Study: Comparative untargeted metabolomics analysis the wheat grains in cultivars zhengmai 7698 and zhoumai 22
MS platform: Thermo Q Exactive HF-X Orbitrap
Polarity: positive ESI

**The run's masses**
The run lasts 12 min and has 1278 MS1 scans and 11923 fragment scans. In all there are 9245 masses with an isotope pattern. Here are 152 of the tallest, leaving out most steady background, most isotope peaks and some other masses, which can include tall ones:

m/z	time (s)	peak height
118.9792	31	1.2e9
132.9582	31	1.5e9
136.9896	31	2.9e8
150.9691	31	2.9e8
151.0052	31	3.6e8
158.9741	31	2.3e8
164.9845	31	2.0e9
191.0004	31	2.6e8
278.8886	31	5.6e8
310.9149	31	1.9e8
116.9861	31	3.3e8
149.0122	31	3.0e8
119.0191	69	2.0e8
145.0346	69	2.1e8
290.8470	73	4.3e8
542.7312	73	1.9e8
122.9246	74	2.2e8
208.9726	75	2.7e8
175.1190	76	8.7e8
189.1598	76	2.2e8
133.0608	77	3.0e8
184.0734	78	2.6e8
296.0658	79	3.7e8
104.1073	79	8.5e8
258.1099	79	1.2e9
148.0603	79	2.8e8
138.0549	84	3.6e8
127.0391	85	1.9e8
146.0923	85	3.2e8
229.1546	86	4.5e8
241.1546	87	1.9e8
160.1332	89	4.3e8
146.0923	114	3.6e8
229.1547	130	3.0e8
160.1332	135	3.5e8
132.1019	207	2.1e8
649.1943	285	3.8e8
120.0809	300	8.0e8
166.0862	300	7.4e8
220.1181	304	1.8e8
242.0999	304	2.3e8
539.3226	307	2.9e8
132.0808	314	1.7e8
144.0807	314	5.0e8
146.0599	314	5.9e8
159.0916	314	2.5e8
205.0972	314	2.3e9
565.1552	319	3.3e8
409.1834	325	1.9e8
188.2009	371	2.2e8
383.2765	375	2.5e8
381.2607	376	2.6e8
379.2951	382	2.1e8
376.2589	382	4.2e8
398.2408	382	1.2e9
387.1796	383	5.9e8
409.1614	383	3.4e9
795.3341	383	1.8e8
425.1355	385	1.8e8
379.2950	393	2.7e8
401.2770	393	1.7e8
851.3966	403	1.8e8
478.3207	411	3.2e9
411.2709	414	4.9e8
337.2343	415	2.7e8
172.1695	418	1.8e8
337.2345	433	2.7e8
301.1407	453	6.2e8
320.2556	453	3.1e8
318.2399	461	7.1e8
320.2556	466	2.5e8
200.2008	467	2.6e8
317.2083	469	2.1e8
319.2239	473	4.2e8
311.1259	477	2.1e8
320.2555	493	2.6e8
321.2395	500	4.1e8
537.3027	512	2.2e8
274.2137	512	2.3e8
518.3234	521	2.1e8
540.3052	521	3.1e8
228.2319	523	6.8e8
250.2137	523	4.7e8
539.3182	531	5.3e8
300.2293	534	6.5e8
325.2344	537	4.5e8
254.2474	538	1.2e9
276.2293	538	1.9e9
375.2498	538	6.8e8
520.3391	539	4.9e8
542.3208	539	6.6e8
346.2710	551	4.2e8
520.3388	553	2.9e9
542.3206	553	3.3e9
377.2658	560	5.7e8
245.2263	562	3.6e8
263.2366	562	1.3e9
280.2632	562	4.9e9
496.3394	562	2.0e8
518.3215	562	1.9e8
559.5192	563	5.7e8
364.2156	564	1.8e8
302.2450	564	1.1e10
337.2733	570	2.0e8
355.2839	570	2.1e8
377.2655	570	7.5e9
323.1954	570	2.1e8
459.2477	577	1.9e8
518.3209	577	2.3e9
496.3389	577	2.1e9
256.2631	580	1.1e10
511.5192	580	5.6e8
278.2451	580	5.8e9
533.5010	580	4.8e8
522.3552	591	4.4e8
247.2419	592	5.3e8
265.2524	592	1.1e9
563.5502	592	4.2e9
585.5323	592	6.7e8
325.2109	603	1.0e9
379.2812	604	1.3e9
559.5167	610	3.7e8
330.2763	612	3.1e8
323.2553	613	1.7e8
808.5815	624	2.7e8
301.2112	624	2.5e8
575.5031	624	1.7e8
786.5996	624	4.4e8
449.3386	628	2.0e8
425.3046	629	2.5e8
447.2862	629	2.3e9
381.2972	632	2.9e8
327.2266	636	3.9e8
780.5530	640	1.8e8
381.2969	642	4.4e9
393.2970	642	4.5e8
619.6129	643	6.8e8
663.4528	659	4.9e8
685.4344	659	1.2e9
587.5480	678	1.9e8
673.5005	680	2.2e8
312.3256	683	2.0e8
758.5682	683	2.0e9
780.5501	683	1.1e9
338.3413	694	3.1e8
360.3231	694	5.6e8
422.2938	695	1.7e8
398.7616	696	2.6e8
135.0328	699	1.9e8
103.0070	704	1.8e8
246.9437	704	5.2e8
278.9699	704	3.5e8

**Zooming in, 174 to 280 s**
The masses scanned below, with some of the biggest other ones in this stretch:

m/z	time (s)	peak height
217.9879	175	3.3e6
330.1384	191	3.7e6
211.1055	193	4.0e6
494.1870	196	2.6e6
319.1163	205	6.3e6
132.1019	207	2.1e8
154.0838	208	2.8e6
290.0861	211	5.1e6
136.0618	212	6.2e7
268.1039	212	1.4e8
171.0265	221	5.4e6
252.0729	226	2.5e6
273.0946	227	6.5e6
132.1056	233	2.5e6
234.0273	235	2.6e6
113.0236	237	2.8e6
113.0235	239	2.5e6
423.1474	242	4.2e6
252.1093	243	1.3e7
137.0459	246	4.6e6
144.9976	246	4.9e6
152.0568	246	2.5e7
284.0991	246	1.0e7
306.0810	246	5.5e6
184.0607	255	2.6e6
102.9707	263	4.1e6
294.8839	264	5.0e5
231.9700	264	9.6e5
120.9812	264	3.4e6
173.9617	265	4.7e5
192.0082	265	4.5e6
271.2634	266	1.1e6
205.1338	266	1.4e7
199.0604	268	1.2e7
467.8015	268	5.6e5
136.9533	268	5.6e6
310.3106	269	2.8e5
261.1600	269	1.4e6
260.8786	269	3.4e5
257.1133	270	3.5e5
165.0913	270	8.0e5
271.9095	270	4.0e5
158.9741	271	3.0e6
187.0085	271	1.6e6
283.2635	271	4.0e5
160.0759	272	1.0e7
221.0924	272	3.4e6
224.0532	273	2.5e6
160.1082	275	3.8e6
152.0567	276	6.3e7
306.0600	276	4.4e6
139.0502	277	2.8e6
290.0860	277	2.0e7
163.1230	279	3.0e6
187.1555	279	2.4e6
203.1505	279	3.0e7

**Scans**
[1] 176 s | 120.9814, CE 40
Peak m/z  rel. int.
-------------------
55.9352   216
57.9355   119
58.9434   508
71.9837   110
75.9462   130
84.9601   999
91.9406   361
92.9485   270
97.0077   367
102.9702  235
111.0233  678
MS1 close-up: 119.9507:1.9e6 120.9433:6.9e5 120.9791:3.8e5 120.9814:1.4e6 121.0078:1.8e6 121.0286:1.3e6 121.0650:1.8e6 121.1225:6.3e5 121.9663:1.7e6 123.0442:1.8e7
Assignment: Likely inorganic or metal-containing ion. Estimated probability 0.80. The spectrum may be mixed.

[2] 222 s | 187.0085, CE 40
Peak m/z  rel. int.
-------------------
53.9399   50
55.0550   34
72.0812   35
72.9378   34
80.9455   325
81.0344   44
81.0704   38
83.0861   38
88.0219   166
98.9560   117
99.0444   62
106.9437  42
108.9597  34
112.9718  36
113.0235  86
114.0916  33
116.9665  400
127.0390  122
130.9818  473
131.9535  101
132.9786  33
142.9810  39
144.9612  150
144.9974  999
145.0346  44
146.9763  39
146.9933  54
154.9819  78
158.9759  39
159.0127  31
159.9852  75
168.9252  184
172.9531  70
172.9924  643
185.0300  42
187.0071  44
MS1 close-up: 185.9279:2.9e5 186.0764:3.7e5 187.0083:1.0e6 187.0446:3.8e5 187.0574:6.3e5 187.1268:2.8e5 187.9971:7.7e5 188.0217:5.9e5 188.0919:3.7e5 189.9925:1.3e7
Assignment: Losses from the precursor: C2H2O to 144.9974. No confident formula. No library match. The spectrum may be mixed.

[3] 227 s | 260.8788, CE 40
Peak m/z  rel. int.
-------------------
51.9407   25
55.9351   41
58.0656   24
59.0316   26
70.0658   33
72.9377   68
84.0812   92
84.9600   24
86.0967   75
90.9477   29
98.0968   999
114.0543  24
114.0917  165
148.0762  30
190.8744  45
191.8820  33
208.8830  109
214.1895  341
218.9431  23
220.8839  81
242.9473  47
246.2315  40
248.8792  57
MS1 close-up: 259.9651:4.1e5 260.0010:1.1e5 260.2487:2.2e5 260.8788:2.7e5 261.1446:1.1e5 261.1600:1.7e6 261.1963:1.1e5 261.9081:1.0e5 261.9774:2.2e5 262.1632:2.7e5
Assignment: No confident formula. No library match. The spectrum may be mixed.

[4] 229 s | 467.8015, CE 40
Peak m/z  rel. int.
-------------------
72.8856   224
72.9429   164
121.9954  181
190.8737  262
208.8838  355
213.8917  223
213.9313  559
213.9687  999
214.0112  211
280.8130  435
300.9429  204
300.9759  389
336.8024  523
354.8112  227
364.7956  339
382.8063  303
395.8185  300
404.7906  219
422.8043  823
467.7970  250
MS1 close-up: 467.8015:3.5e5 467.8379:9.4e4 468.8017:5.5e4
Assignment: Likely inorganic or metal-containing ion. Estimated probability 0.80.

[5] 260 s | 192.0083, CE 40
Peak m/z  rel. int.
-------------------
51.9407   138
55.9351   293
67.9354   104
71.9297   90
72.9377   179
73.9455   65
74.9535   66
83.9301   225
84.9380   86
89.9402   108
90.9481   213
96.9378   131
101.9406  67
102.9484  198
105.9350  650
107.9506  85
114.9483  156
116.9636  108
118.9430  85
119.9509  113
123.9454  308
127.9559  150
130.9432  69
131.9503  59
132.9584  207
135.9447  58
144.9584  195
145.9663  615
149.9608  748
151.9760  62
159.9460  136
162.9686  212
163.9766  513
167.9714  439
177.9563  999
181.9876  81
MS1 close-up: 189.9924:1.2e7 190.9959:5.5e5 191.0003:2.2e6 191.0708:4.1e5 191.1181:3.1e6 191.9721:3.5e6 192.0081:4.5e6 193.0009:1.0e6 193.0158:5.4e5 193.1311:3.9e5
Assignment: Likely inorganic or metal-containing ion. Estimated probability 0.80. The spectrum may be mixed.

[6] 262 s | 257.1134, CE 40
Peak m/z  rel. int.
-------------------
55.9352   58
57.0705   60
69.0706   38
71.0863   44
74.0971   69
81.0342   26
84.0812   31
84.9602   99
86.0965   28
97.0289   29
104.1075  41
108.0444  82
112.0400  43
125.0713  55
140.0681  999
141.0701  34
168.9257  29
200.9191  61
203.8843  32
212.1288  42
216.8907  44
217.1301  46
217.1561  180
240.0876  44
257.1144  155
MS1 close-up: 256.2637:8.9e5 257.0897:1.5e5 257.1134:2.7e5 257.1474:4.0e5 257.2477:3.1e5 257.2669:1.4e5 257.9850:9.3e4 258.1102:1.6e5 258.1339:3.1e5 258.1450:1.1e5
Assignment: Tentative composition C11H17N2O5+. Another ion of the same compound would help confirm this. Much of the strong signal is not assigned to this ion. The spectrum may be mixed.

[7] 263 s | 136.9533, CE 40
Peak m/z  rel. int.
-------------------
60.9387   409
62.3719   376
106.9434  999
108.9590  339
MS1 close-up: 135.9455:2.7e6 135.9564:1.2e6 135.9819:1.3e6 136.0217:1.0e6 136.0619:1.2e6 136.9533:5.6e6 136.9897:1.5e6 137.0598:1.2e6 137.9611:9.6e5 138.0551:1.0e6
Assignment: Likely inorganic or metal-containing ion. This scan alone may not settle the call. Estimated probability 0.78.

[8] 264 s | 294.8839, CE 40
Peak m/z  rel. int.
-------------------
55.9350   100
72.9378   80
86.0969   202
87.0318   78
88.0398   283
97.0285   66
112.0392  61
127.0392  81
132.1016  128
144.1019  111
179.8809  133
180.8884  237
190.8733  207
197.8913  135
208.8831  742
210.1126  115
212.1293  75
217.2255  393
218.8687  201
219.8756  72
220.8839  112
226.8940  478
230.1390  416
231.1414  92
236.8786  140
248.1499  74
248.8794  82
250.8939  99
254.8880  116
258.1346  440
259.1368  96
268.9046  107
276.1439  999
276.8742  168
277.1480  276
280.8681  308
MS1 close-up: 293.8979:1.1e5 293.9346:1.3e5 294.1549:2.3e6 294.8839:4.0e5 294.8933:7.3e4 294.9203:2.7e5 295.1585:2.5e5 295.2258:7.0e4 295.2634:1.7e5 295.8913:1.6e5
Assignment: Reads as iron adduct ion (Fe2C4H7O8+). Estimated probability 0.70. The spectrum may be mixed.

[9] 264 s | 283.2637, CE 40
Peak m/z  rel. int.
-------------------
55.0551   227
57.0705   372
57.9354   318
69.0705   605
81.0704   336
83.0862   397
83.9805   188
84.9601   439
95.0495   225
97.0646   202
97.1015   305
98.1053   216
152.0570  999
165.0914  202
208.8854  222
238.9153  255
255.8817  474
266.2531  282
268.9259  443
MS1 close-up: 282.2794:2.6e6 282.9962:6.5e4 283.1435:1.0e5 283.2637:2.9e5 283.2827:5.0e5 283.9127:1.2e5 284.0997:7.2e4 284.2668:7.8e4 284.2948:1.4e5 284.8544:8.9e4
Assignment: Tentative composition C18H35O2+. This scan alone may not settle the call. The spectrum may be mixed.

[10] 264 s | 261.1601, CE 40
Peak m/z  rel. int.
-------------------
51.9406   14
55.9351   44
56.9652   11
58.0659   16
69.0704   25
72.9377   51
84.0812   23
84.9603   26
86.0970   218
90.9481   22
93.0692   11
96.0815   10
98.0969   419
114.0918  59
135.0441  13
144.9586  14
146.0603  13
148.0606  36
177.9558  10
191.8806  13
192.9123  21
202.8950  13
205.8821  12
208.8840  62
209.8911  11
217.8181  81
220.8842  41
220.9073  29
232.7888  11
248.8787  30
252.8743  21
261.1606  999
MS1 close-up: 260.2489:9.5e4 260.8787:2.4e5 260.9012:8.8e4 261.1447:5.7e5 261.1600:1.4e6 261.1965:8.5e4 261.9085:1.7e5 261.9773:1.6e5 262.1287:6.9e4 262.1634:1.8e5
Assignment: Ranked ion formulas (unconfirmed): C15H21N2O2+, score 0.56. The first would be C15H20N2O2 as [M+H]+. If C15H21N2O2+: assigned ions: 114.0918 C6H12NO+, 98.0969 C6H12N+, 86.0970 C5H12N+, 84.0812 C5H10N+, 69.0704 C5H9+. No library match.

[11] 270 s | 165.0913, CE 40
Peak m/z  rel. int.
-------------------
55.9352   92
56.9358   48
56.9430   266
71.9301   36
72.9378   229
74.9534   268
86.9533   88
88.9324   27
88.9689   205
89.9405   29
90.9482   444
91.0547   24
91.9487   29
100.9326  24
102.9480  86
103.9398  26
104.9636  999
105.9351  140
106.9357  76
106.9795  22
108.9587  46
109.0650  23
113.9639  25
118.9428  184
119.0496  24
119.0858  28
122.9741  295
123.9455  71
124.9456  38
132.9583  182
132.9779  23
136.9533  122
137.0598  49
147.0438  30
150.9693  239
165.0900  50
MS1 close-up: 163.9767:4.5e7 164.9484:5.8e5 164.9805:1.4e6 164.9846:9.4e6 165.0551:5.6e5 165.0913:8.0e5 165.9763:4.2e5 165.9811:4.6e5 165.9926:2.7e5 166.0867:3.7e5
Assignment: Likely inorganic or metal-containing ion. Estimated probability 0.80. The spectrum may be mixed.

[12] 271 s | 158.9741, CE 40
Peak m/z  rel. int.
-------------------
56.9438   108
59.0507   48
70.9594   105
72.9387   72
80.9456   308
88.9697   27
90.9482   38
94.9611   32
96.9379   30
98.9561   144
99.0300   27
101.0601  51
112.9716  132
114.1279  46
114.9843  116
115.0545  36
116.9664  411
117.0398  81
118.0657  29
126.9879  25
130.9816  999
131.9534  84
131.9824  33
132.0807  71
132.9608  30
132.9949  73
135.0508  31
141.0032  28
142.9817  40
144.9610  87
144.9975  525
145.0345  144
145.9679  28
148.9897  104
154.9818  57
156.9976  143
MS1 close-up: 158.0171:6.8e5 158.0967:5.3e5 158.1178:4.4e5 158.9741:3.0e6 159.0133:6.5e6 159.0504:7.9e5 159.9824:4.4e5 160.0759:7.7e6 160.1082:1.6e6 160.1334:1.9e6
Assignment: Likely inorganic or metal-containing ion. Estimated probability 0.80. The spectrum may be mixed.

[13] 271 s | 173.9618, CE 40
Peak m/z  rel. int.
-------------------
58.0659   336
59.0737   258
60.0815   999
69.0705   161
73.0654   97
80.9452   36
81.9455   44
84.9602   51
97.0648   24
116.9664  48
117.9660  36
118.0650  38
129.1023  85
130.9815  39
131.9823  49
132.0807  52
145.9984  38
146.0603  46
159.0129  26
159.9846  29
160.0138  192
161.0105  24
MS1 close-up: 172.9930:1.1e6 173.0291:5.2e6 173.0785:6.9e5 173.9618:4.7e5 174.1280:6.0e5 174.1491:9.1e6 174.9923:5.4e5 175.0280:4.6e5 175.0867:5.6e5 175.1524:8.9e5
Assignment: No confident formula. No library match. The spectrum may be mixed.

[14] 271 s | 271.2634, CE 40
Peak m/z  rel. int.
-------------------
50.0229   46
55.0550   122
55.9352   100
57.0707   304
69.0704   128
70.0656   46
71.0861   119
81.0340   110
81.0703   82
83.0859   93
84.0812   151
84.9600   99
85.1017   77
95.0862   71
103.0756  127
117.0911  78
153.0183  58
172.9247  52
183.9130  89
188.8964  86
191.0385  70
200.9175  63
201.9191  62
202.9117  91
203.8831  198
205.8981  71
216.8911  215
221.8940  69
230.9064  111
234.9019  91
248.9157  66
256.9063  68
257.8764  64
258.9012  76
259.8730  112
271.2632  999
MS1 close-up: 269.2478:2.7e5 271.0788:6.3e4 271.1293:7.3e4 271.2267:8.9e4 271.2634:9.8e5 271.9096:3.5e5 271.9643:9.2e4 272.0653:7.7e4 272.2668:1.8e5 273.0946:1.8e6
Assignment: Small ions: 103.0756 C5H11O2+, 85.1017 C6H13+, 83.0859 C6H11+, 71.0861 C5H11+, 70.0656 C4H8N+, 69.0704 C5H9+, 57.0707 C4H9+, 55.0550 C4H7+. No confident formula. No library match.

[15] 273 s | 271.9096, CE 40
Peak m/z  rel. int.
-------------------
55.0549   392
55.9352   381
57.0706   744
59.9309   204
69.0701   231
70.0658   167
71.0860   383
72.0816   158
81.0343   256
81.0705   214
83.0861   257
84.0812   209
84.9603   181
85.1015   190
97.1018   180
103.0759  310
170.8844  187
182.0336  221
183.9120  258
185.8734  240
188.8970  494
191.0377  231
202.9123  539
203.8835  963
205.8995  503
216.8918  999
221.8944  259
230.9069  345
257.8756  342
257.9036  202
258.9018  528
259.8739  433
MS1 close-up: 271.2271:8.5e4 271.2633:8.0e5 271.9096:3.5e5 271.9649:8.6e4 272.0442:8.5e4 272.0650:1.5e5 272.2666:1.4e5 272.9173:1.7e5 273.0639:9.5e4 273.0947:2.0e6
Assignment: Likely inorganic or metal-containing ion. Estimated probability 0.80. The spectrum may be mixed.

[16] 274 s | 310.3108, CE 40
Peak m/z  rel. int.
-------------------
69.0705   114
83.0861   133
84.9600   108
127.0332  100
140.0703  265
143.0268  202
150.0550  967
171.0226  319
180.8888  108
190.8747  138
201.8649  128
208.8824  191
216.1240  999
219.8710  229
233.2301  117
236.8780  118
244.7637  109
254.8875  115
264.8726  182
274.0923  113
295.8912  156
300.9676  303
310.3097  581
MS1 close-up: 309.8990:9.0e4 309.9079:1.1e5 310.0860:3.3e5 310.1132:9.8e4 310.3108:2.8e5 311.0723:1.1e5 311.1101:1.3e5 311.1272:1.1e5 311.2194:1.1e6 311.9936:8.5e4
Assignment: Tentative composition C20H40NO+. The call may need more than this one scan. Much of the strong signal is not assigned to this ion. The spectrum may be mixed.

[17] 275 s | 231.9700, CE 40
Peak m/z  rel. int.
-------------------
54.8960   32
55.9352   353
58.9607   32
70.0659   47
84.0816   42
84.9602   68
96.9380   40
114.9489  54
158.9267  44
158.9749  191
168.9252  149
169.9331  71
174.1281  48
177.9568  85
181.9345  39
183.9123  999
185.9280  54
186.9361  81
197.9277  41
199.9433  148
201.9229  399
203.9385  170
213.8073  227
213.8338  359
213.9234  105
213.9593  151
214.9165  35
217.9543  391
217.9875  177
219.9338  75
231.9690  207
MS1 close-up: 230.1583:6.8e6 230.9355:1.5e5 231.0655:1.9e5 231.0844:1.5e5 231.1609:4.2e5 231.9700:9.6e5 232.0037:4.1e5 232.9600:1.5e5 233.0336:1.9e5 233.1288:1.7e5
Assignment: Likely inorganic or metal-containing ion. Estimated probability 0.80.

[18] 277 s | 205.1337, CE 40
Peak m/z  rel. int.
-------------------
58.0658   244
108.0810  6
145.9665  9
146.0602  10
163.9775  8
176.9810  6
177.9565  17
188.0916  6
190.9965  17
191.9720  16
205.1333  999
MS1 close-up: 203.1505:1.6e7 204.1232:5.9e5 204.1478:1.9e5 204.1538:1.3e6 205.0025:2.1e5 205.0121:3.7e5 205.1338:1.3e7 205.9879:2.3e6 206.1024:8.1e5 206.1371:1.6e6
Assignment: Likely formula C12H16N2O ([M+H]+, ion C12H17N2O+). Estimated probability 0.93.
Peak assignments: 205.1333 C12H17N2O+ (precursor); 146.0602 C9H8NO+ (C3H9N lost); 58.0658 C3H8N+
Chance of each structure for C12H16N2O [M+H]+: N-Methylcytisine, CN1CC2CC(C1)c1cccc(=O)n1C2 (49%); other (51%)

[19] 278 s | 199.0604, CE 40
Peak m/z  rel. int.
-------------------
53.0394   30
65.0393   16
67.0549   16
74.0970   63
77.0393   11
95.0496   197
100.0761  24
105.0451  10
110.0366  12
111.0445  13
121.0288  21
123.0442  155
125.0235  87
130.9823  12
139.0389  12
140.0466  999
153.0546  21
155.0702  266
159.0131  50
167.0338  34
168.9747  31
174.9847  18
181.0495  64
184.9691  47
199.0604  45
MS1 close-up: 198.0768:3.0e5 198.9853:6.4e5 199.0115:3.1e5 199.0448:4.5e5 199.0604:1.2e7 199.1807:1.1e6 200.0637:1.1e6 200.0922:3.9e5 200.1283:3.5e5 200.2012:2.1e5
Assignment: Putatively Syringic acid (C9H10O5, [M+H]+): COc1cc(C(=O)O)cc(OC)c1O. Compound class: Benzenoids > Benzene and substituted derivatives.
Peak assignments: 199.0604 C9H11O5+ (precursor); 181.0495 C9H9O4+ (H2O lost); 167.0338 C8H7O4+ (CH4O lost); 155.0702 C8H11O3+ (CO2 lost); 140.0466 C7H8O3+•; 139.0389 C7H7O3+ (C2H4O2 lost); 125.0235 C6H5O3+ (C3H6O2 lost); 123.0442 C7H7O2+ (C2H4O3 lost); 121.0288 C7H5O2+ (C2H6O3 lost); 95.0496 C6H7O+; 77.0393 C6H5+ phenyl; 67.0549 C5H7+; 65.0393 C5H5+

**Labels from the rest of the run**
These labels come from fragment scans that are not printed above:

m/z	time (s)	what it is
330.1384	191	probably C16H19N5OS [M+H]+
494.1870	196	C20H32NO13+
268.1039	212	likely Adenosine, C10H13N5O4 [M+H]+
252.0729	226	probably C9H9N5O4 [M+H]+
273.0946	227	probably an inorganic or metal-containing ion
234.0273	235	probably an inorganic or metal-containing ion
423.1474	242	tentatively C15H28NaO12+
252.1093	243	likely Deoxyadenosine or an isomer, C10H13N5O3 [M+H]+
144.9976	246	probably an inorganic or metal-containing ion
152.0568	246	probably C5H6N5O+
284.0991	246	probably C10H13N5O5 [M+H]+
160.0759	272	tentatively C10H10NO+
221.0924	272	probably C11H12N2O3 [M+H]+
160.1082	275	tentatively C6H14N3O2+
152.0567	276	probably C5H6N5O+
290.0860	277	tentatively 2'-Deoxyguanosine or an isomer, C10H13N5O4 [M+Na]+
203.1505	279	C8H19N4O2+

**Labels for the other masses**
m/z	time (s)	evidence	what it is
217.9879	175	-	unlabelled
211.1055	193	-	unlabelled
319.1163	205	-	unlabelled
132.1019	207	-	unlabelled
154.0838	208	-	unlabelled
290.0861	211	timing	probably [M+Na]+ of the molecule that gives 268.1039 (likely Adenosine)
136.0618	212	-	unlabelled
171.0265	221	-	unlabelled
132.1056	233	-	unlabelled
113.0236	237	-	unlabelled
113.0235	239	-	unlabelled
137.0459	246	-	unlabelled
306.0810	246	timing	probably [M+Na]+ of the molecule that gives 284.0991 (C10H13N5O5)
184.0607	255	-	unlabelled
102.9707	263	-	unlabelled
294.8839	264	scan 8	probably an iron adduct ion
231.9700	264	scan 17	probably an inorganic or metal-containing ion
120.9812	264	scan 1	probably an inorganic or metal-containing ion
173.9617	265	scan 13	unlabelled
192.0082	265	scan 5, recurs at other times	probably an inorganic or metal-containing ion (perhaps background, or a peak's tail)
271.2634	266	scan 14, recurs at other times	unlabelled (perhaps background, or a peak's tail)
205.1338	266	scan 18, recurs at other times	probably C12H16N2O [M+H]+ (perhaps background, or a peak's tail)
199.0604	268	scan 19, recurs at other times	putatively Syringic acid, C9H10O5 [M+H]+ (perhaps background, or a peak's tail)
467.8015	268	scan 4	probably an inorganic or metal-containing ion
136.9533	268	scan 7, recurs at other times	probably an inorganic or metal-containing ion (perhaps background, or a peak's tail)
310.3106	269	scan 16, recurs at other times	tentatively C20H40NO+ (the spectrum may be mixed) (perhaps background, or a peak's tail)
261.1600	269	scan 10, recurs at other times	unlabelled (perhaps background, or a peak's tail)
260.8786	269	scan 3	unlabelled
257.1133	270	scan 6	tentatively C11H17N2O5+ (the spectrum may be mixed)
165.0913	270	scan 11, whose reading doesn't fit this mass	unlabelled
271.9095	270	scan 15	probably an inorganic or metal-containing ion
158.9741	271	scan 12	probably an inorganic or metal-containing ion
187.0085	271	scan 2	unlabelled
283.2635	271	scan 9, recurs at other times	tentatively C18H35O2+ (the spectrum may be mixed) (perhaps background, or a peak's tail)
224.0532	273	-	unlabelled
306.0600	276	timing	probably [M+K]+ of the molecule that gives 290.0860 (tentatively 2'-Deoxyguanosine or an isomer)
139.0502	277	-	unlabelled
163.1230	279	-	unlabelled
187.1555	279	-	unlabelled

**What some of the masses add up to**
- At 212 s, 2 masses probably come from one molecule, likely Adenosine (C10H13N5O4): 268.1039 [M+H]+ and 290.0861 [M+Na]+.
- At 246 s, 2 masses probably come from one molecule, C10H13N5O5: 284.0991 [M+H]+ and 306.0810 [M+Na]+.
- At 277 s, 2 masses probably come from one molecule, tentatively 2'-Deoxyguanosine or an isomer (C10H13N5O4): 290.0860 [M+Na]+ and 306.0600 [M+K]+.